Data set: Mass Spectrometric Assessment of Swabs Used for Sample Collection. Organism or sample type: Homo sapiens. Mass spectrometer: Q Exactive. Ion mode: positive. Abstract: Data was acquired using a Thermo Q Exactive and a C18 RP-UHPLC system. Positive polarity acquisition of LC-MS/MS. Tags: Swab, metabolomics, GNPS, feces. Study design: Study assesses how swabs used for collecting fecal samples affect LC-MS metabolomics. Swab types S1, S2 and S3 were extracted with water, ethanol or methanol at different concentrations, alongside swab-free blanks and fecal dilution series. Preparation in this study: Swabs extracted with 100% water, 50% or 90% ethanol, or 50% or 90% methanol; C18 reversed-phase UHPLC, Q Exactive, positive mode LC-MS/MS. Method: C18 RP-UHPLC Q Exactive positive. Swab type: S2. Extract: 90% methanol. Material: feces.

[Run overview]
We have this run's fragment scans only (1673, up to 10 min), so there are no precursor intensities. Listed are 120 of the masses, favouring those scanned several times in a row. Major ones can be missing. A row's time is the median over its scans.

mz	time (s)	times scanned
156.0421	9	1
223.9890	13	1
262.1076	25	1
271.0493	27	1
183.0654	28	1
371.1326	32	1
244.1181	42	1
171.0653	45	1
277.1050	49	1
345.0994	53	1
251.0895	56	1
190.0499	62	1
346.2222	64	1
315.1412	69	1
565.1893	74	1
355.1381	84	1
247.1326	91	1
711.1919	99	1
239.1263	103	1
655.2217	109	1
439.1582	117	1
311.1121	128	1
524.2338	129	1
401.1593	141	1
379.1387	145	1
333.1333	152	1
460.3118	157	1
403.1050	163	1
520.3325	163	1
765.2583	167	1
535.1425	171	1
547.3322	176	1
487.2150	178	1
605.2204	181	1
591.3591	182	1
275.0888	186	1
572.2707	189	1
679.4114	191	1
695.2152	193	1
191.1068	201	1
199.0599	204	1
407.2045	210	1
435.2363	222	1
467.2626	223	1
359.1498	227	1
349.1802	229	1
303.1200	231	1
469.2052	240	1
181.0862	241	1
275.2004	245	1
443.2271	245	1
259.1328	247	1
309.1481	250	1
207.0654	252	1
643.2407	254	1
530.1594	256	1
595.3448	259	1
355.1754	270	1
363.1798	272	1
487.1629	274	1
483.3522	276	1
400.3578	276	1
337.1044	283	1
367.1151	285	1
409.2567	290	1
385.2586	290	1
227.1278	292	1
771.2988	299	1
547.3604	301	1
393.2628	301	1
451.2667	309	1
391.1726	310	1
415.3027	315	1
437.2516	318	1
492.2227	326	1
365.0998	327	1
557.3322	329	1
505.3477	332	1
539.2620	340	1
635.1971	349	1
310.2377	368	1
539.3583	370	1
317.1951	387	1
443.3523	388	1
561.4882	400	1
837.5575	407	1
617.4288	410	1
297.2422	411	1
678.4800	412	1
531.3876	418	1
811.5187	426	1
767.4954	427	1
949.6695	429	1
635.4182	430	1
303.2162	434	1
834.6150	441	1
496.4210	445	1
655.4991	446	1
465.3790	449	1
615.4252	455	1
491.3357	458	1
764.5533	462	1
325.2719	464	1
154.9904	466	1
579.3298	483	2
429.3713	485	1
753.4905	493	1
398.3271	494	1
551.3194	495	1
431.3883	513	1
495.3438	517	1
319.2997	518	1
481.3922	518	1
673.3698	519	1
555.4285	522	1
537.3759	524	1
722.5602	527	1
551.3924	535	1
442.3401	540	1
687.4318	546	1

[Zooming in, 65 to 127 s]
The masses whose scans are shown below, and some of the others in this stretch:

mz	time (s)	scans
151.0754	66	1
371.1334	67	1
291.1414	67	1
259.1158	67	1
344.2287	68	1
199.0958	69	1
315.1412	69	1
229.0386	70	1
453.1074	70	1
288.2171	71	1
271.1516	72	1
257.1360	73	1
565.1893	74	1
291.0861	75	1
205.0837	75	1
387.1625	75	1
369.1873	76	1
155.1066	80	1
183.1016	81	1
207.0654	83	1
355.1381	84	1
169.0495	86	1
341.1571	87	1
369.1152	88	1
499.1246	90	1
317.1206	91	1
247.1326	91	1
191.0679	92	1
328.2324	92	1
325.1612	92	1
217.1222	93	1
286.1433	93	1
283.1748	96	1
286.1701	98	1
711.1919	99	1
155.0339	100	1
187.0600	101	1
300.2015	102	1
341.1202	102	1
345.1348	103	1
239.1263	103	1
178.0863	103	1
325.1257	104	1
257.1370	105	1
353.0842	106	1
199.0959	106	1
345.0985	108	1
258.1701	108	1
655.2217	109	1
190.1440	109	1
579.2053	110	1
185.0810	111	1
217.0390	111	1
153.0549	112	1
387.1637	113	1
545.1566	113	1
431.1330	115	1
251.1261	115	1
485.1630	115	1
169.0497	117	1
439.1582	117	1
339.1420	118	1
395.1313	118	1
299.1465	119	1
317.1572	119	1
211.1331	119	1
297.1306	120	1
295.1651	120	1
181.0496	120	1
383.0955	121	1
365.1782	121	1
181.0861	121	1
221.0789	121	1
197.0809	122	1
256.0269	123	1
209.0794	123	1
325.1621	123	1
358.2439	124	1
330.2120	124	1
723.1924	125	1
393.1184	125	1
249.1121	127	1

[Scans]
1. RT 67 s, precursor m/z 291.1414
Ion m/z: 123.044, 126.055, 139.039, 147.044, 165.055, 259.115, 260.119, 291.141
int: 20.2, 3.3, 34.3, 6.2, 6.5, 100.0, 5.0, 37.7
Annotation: Best ion formula, uncertain: C11H24NaO7+. Another ion of the same compound would help confirm this.
Fragment ions:
  m/z 123.044 C7H7O2+
  m/z 139.039 C7H7O3+
  m/z 259.115 C10H20NaO6+ (loss of CH4O)
  m/z 291.141 C11H24NaO7+ precursor

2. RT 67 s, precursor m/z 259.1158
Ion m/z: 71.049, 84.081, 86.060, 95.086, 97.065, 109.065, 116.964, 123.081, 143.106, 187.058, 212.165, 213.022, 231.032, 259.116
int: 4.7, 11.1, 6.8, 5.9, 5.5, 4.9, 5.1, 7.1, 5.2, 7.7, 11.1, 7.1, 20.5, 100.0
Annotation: Fragments with one fitting formula: 123.081 C8H11O+, 109.065 C7H9O+, 95.086 C7H11+, 86.060 C4H8NO+, 84.081 C5H10N+, 71.049 C4H7O+. Often a marker: 84.081 (lysine or pipecolate immonium); isomers are possible. No formula scored well. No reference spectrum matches.

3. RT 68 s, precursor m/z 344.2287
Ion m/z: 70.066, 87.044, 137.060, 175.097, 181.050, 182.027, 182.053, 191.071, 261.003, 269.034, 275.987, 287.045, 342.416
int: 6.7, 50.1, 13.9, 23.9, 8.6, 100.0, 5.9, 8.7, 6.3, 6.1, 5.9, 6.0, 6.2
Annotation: Best ion formula, uncertain: C14H34NO8+. This scan alone may not settle the call.

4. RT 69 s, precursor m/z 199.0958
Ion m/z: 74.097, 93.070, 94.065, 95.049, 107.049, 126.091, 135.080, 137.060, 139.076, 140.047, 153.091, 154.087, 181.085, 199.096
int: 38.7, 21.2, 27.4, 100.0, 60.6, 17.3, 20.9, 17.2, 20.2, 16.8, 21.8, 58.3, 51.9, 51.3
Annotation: Ion C10H15O4+, likely [M+H]+ of C10H14O4; structure open. This scan alone may not settle the call.
Fragment ions:
  m/z 93.070 C7H9+ (loss of C3H6O4)
  m/z 95.049 C6H7O+ (loss of C4H8O3)
  m/z 107.049 C7H7O+ (loss of C3H8O3)
  m/z 135.080 C9H11O+ (loss of CH2O2 + H2O)
  m/z 137.060 C8H9O2+ (loss of C2H6O2)
  m/z 139.076 C8H11O2+ (loss of C2H4O2)
  m/z 140.047 C7H8O3+•
  m/z 153.091 C9H13O2+ (loss of CH2O2)
  m/z 181.085 C10H13O3+ (loss of H2O)
  m/z 199.096 C10H15O4+ precursor
Candidates for C10H14O4 [M+H]+, with the chance of each:
  1-(2-methyl-5-oxooxolan-2-yl)pentane-1,4-dione, CC(=O)CCC(=O)C1(C)CCC(=O)O1, p=28%
  2-(3-carboxy-2-hydroxypropyl)-3-methyl-2-cyclopentenone, CC1=C(CC(O)CC(=O)O)C(=O)CC1, p=5%
  Stagonolide d, CC1OC(=O)CCC(O)C=CC2OC12, p=3%
  none of these, p=64%

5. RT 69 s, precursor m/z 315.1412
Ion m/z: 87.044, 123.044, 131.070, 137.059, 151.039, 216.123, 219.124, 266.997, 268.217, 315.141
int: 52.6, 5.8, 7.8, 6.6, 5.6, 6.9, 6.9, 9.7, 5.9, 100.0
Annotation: Best ion formula, uncertain: C13H24NaO7+. Another ion of the same compound would help confirm this.
Fragment ions:
  m/z 87.044 C4H7O2+
  m/z 123.044 C7H7O2+
  m/z 131.070 C6H11O3+ (loss of C7H13NaO4)
  m/z 137.059 C8H9O2+
  m/z 151.039 C8H7O3+
  m/z 219.124 C10H19O5+ (loss of C3H5NaO2)
  m/z 315.141 C13H24NaO7+ precursor

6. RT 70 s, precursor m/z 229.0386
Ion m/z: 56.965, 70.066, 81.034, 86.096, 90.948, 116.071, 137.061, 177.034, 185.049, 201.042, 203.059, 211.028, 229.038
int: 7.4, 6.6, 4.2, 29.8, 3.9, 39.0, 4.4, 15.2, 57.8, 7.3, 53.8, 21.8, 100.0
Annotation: Likely metal adduct ion. This scan alone may not settle the call.

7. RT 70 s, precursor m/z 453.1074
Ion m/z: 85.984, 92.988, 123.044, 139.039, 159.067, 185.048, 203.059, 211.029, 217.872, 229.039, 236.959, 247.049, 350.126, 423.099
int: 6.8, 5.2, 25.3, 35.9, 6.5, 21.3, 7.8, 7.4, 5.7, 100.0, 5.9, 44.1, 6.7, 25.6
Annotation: Mass differences fit CH2O to 423.099. Fragments with one fitting formula: 159.067 C8H7N4+, 139.039 C7H7O3+, 123.044 C7H7O2+. Candidate ion formulas, none certain: C18H21N4O8S+ 0.39. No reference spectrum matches.

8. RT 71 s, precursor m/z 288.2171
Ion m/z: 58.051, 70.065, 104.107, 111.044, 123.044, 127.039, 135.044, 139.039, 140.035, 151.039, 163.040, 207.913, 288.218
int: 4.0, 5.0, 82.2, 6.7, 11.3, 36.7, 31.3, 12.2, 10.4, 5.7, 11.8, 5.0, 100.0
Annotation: Best ion formula, uncertain: C15H30NO4+.
Fragment ions:
  m/z 70.065 C4H8N+
  m/z 104.107 C5H14NO+ (loss of C10H16O3)
  m/z 111.044 C6H7O2+
  m/z 123.044 C7H7O2+
  m/z 127.039 C6H7O3+
  m/z 135.044 C8H7O2+
  m/z 139.039 C7H7O3+
  m/z 288.218 C15H30NO4+ precursor

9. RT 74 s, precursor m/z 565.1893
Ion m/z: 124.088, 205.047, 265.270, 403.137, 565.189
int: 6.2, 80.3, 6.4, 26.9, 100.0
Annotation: Composition C25H34NaO13+; not identified further.
Fragment ions:
  m/z 205.047 C9H10NaO4+
  m/z 403.137 C19H24NaO8+ (loss of C6H10O5)
  m/z 565.189 C25H34NaO13+ precursor

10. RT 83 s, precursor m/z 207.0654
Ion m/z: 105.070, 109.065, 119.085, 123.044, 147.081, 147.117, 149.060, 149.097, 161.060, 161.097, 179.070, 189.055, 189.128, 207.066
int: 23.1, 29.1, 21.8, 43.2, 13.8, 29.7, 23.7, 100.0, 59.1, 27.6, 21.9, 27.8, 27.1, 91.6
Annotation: Composition C11H11O4+; not identified further.
Fragment ions:
  m/z 105.070 C8H9+ (loss of C3H2O4)
  m/z 109.065 C7H9O+ (loss of C4H2O3)
  m/z 119.085 C9H11+ (loss of C2O4)
  m/z 123.044 C7H7O2+ (loss of C4H4O2)
  m/z 149.060 C9H9O2+ (loss of C2H2O2)
  m/z 161.060 C10H9O2+ (loss of CH2O2)
  m/z 179.070 C10H11O3+ (loss of CO)
  m/z 189.055 C11H9O3+ (loss of H2O)
  m/z 207.066 C11H11O4+ precursor

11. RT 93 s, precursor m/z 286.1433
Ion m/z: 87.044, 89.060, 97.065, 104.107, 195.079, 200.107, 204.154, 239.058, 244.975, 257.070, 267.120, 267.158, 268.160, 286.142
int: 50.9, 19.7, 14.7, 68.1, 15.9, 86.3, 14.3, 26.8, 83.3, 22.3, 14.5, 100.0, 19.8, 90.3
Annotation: Best ion formula, uncertain: C17H20NO3+.

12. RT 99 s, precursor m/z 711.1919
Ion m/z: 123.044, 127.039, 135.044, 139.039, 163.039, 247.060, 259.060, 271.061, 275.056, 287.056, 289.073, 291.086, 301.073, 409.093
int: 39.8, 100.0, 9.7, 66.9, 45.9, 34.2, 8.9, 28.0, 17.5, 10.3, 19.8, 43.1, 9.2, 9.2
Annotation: Ion C35H35O16+, likely [M+H]+ of C35H34O16; structure open.
Fragment ions:
  m/z 123.044 C7H7O2+
  m/z 127.039 C6H7O3+
  m/z 135.044 C8H7O2+
  m/z 139.039 C7H7O3+
  m/z 163.039 C9H7O3+
  m/z 247.060 C13H11O5+
  m/z 259.060 C14H11O5+
  m/z 271.061 C15H11O5+
  m/z 275.056 C14H11O6+
  m/z 287.056 C15H11O6+
  m/z 291.086 C15H15O6+
  m/z 409.093 C22H17O8+
Candidates for C35H34O16 [M+H]+, with the chance of each:
  Oc1cc(O)c2c(c1)OC(c1ccc(O)c(O)c1)C(OC1OCC(O)C(O)C1O)C2c1c(O)cc(O)c2c1OC(c1ccc(O)c(O)c1)C(O)C2 (in silico), p=16%
  Oc1cc(O)c2c(c1)OC(c1ccc(O)c(O)c1)C(O)C2c1c(OC2OCC(O)C(O)C2O)cc(O)c2c1OC(c1ccc(O)c(O)c1)C(O)C2, p=6%
  none of these, p=78%

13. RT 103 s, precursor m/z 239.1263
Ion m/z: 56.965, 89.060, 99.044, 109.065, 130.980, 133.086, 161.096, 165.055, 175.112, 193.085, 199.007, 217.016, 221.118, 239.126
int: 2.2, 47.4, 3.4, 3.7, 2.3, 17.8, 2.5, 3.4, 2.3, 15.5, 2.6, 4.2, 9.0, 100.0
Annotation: Ion C11H20NaO4+, likely [M+Na]+ of C11H20O4; structure open.
Fragment ions:
  m/z 89.060 C4H9O2+ (loss of C7H11NaO2)
  m/z 99.044 C5H7O2+ (loss of C6H13NaO2)
  m/z 109.065 C7H9O+
  m/z 133.086 C6H13O3+ (loss of C5H7NaO)
  m/z 161.096 C11H13O+
  m/z 193.085 C9H14NaO3+ (loss of C2H6O)
  m/z 239.126 C11H20NaO4+ precursor

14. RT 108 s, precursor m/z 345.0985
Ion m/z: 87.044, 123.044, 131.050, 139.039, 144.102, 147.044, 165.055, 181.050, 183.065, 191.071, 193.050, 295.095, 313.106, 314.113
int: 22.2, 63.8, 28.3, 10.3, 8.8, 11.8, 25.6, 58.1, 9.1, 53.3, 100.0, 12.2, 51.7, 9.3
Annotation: Fragments with one fitting formula: 139.039 C7H7O3+, 123.044 C7H7O2+, 87.044 C4H7O2+. No formula scored well. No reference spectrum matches.

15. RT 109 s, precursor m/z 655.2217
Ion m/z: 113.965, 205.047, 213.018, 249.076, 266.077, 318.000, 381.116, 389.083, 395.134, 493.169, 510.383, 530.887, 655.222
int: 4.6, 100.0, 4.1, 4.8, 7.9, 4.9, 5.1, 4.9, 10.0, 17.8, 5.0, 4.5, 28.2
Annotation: Ion C28H40NaO16+, likely [M+Na]+ of C28H40O16; structure open.
Fragment ions:
  m/z 205.047 C9H10NaO4+
  m/z 249.076 C13H13O5+
  m/z 381.116 C16H22NaO9+
  m/z 389.083 C17H18NaO9+
  m/z 395.134 C19H23O9+
  m/z 493.169 C22H30NaO11+ (loss of C6H10O5)
  m/z 655.222 C28H40NaO16+ precursor

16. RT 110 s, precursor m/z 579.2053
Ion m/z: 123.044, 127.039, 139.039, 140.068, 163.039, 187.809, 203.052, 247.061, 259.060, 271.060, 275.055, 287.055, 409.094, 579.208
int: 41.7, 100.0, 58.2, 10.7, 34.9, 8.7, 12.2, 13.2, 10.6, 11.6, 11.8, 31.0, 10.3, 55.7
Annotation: Best ion formula, uncertain: C26H36NaO13+.
Fragment ions:
  m/z 123.044 C7H7O2+
  m/z 127.039 C6H7O3+
  m/z 139.039 C7H7O3+
  m/z 163.039 C9H7O3+
  m/z 247.061 C13H11O5+
  m/z 259.060 C14H11O5+
  m/z 271.060 C15H11O5+
  m/z 275.055 C14H11O6+
  m/z 287.055 C15H11O6+
  m/z 409.094 C13H22NaO13+ (loss of C13H14)
  m/z 579.208 C26H36NaO13+ precursor

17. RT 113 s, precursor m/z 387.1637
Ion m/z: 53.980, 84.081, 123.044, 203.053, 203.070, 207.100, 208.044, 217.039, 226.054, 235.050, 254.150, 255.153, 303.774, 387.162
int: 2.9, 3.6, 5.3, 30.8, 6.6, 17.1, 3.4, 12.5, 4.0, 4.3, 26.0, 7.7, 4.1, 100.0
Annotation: Mass differences fit C6H12O6 to 207.100. Fragments with one fitting formula: 123.044 C7H7O2+, 84.081 C5H10N+. No formula scored well. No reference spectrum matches.

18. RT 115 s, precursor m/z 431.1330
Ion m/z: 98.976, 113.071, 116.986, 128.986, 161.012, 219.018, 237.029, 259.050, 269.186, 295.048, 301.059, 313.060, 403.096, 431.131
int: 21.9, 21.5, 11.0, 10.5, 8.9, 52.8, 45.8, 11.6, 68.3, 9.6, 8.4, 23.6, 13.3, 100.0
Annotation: Fragments with one fitting formula: 113.071 C5H9N2O+. No formula scored well. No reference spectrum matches.

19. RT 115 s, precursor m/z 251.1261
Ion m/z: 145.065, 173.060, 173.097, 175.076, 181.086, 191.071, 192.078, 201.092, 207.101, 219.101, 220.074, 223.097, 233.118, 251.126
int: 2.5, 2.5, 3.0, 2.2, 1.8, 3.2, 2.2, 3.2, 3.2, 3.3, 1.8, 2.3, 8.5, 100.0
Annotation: Best ion formula, uncertain: C12H20NaO4+. Another ion of the same compound would help confirm this.

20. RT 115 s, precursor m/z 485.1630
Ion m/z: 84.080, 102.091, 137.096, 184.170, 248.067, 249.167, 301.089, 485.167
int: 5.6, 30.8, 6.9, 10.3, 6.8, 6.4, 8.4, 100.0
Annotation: Fragments with one fitting formula: 137.096 C9H13O+, 102.091 C5H12NO+, 84.080 C5H10N+. Often a marker: 84.080 (lysine or pipecolate immonium); isomers are possible. No formula scored well. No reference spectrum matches.

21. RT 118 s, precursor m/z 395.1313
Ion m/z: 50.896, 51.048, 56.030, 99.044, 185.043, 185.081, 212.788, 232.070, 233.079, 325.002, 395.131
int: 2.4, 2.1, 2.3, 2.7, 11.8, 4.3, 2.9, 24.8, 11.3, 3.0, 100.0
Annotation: Likely Syringin, COc1cc(C=CCO)cc(OC)c1OC1OC(CO)C(O)C(O)C1O or a close isomer (C17H24O9, [M+Na]+). Class: Organooxygen compounds.
Fragment ions:
  m/z 99.044 C5H7O2+
  m/z 185.043 C6H10NaO5+
  m/z 185.081 C9H13O4+
  m/z 232.070 C11H13NaO4+•
  m/z 233.079 C11H14NaO4+ (loss of C6H10O5)
  m/z 395.131 C17H24NaO9+ precursor

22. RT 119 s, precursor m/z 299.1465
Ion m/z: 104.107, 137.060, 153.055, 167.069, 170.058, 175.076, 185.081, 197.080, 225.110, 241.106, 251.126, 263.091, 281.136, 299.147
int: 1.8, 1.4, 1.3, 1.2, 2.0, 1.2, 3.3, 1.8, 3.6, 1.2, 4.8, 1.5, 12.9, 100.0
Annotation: Best ion formula, uncertain: C13H24NaO6+.
Fragment ions:
  m/z 137.060 C8H9O2+
  m/z 153.055 C8H9O3+
  m/z 167.069 C7H12NaO3+ (loss of C6H12O3)
  m/z 175.076 C11H11O2+
  m/z 185.081 C9H13O4+
  m/z 197.080 C10H13O4+
  m/z 225.110 C10H18NaO4+ (loss of C3H6O2)
  m/z 241.106 C10H18NaO5+ (loss of C3H6O)
  m/z 251.126 C12H20NaO4+ (loss of CH4O2)
  m/z 281.136 C13H22NaO5+ (loss of H2O)
  m/z 299.147 C13H24NaO6+ precursor

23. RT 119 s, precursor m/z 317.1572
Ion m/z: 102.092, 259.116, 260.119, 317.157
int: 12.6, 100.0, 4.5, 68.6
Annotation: Best ion formula, uncertain: C13H26NaO7+. Another ion of the same compound would help confirm this.
Fragment ions:
  m/z 259.116 C10H20NaO6+ (loss of C3H6O)
  m/z 317.157 C13H26NaO7+ precursor

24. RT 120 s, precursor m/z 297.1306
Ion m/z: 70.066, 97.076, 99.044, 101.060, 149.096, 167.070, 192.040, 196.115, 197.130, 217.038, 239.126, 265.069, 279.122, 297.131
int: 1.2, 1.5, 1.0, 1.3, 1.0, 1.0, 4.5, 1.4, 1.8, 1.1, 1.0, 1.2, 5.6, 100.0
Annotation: Mass differences fit H2O to 279.122. Candidate ion formulas, none certain: C11H17N6O4+ 0.85. If right, neutral C11H16N6O4, [M+H]+. Under C11H17N6O4+: fragments: 279.122 C11H15N6O3+, 239.126 C9H15N6O2+, 192.040 C8H6N3O3+, 101.060 C5H9O2+, 99.044 C5H7O2+, 97.076 C5H9N2+, 70.066 C4H8N+. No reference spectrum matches.

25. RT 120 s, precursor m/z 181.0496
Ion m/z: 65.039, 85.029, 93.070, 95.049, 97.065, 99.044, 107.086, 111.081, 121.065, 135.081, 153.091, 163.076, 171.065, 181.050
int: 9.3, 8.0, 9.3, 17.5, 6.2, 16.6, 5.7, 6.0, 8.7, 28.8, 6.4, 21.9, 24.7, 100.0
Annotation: Composition C9H9O4+; not identified further.

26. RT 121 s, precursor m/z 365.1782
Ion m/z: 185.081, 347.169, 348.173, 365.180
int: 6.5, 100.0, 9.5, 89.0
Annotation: Mass differences fit H2O to 347.169. Candidate ion formulas, none certain: C20H29O4S+ 0.88. If right, neutral C20H28O4S, [M+H]+. Under C20H29O4S+: assigned ions: 347.169 C20H27O3S+, 185.081 C9H13O4+. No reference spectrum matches.

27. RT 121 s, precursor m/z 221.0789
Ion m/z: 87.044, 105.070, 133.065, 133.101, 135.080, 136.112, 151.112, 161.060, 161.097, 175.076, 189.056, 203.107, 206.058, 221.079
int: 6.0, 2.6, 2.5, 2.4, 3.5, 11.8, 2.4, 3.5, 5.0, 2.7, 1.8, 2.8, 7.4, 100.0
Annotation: Best ion formula, uncertain: C10H14NaO4+. This scan alone may not settle the call.

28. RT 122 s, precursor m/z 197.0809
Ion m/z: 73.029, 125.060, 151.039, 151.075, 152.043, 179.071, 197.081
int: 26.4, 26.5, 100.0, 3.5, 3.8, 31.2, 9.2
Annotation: [M+H]+ of C10H12O4; best candidate, uncertain: beta-Hydroxypropiovanillone, COc1cc(C(=O)CCO)ccc1O. Class: Organooxygen compounds.
Fragment ions:
  m/z 73.029 C3H5O2+ (loss of C7H8O2)
  m/z 125.060 C7H9O2+ (loss of C3H4O2)
  m/z 151.039 C8H7O3+ (loss of C2H6O)
  m/z 179.071 C10H11O3+ (loss of H2O)
  m/z 197.081 C10H13O4+ precursor
Candidates for C10H12O4 [M+H]+, with the chance of each:
  beta-Hydroxypropiovanillone, COc1cc(C(=O)CCO)ccc1O, p=58%
  3-hydroxy-1-(3-hydroxy-4-methoxyphenyl)propan-1-one, COc1ccc(C(=O)CCO)cc1O, p=3%
  none of these, p=39%

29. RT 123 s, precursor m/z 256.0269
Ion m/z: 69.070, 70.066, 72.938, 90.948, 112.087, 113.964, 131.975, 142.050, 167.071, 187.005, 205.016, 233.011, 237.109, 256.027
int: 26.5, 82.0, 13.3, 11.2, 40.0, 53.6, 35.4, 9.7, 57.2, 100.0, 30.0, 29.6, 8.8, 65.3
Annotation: Reads as iron adduct ion (FeC9H14NO4+).

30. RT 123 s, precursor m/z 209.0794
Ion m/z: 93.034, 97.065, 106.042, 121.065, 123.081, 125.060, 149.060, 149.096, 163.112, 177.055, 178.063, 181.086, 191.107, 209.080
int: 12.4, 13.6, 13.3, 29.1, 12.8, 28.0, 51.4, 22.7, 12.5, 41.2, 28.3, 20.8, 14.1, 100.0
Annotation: Fragments with one fitting formula: 149.096 C10H13O+, 125.060 C7H9O2+, 123.081 C8H11O+, 121.065 C8H9O+, 97.065 C6H9O+, 93.034 C6H5O+. No formula scored well. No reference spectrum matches.

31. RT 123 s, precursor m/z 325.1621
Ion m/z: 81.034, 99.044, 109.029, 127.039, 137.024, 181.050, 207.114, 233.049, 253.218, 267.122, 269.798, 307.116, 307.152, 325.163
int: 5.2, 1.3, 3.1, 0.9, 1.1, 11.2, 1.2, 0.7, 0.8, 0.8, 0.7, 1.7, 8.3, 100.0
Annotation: Ion C15H26NaO6+, likely [M+Na]+ of C15H26O6; structure open.
Fragment ions:
  m/z 81.034 C5H5O+
  m/z 99.044 C5H7O2+
  m/z 109.029 C6H5O2+
  m/z 127.039 C6H7O3+ (loss of C9H19NaO3)
  m/z 137.024 C7H5O3+
  m/z 267.122 C12H20NaO5+ (loss of C3H6O)
  m/z 307.152 C15H24NaO5+ (loss of H2O)
  m/z 325.163 C15H26NaO6+ precursor

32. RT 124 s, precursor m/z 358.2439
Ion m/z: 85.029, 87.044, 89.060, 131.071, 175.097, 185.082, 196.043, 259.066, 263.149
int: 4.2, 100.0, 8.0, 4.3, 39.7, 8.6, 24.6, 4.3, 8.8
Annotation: Fragments with one fitting formula: 89.060 C4H9O2+, 87.044 C4H7O2+. No formula scored well. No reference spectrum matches.

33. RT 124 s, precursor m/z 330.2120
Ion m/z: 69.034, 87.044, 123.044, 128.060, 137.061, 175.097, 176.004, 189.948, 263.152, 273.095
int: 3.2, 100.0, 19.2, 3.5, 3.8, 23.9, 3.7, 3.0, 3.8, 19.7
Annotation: Fragments with one fitting formula: 123.044 C7H7O2+, 87.044 C4H7O2+. No formula scored well. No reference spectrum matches.

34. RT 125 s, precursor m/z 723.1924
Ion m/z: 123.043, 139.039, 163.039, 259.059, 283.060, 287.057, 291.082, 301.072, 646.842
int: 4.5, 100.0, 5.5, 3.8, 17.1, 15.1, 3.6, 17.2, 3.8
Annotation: Best ion formula, uncertain: C36H35O16+.
Fragment ions:
  m/z 123.043 C7H7O2+
  m/z 139.039 C7H7O3+
  m/z 163.039 C9H7O3+
  m/z 283.060 C16H11O5+
  m/z 301.072 C16H13O6+

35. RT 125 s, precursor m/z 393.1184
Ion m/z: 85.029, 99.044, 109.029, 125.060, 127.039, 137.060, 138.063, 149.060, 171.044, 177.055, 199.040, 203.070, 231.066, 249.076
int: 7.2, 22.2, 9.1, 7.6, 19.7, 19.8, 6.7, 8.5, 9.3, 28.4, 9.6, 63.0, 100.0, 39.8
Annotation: Best ion formula, uncertain: C19H21O9+. Another ion of the same compound would help confirm this.
Fragment ions:
  m/z 85.029 C4H5O2+
  m/z 99.044 C5H7O2+
  m/z 109.029 C6H5O2+
  m/z 125.060 C7H9O2+
  m/z 127.039 C6H7O3+
  m/z 137.060 C8H9O2+
  m/z 149.060 C9H9O2+
  m/z 171.044 C11H7O2+
  m/z 177.055 C10H9O3+
  m/z 199.040 C12H7O3+ (loss of C7H14O6)
  m/z 203.070 C12H11O3+ (loss of C7H10O6)
  m/z 231.066 C13H11O4+ (loss of C6H10O5)
  m/z 249.076 C13H13O5+ (loss of C6H8O4)

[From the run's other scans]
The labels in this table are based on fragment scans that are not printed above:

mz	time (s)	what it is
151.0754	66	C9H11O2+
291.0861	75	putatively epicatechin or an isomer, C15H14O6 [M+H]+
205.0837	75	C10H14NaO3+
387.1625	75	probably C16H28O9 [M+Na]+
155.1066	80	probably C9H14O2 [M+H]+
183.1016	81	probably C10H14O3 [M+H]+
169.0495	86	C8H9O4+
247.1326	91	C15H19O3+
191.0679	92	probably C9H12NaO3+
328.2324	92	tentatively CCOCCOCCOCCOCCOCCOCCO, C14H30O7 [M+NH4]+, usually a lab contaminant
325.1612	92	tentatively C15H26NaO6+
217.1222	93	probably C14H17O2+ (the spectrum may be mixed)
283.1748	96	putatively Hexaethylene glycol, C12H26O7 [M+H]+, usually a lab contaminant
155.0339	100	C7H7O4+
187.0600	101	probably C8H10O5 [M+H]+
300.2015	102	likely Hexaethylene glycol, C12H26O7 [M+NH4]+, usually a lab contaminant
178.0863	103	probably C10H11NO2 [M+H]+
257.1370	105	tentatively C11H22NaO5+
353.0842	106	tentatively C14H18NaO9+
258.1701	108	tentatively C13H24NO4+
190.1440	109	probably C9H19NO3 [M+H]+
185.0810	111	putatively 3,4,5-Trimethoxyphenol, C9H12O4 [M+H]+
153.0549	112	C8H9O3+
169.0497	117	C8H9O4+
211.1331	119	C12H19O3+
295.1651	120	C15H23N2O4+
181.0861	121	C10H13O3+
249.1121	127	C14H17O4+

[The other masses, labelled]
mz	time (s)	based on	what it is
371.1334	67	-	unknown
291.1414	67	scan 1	tentatively C11H24NaO7+
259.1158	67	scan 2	unknown
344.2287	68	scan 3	tentatively C14H34NO8+
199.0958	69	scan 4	probably C10H14O4 [M+H]+
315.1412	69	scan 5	tentatively C13H24NaO7+
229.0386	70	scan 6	probably a metal adduct ion
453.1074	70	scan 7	unknown
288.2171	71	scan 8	tentatively C15H30NO4+
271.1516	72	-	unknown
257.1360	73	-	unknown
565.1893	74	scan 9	C25H34NaO13+
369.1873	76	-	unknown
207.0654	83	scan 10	C11H11O4+
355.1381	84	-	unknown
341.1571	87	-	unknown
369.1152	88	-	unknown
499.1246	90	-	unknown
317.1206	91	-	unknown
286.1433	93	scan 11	tentatively C17H20NO3+
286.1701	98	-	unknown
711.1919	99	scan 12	probably C35H34O16 [M+H]+
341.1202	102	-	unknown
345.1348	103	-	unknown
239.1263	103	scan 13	probably C11H20O4 [M+Na]+
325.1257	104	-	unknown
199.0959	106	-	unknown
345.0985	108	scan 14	unknown
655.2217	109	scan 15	probably C28H40O16 [M+Na]+
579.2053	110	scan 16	tentatively C26H36NaO13+
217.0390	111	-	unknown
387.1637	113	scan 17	unknown
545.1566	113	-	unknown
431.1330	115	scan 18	unknown
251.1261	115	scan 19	tentatively C12H20NaO4+
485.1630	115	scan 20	unknown
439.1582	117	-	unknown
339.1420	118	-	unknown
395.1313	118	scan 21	likely Syringin or an isomer, C17H24O9 [M+Na]+
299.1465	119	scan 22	tentatively C13H24NaO6+
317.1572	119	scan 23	tentatively C13H26NaO7+
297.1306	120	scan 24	unknown
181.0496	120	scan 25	probably C9H9O4+
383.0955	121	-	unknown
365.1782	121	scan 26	unknown
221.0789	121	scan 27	tentatively C10H14NaO4+
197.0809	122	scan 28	tentatively beta-Hydroxypropiovanillone, C10H12O4 [M+H]+
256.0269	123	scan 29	probably an iron adduct ion
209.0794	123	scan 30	unknown
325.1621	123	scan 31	probably C15H26O6 [M+Na]+
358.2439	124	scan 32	unknown
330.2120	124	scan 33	unknown
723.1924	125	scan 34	tentatively C36H35O16+
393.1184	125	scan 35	tentatively C19H21O9+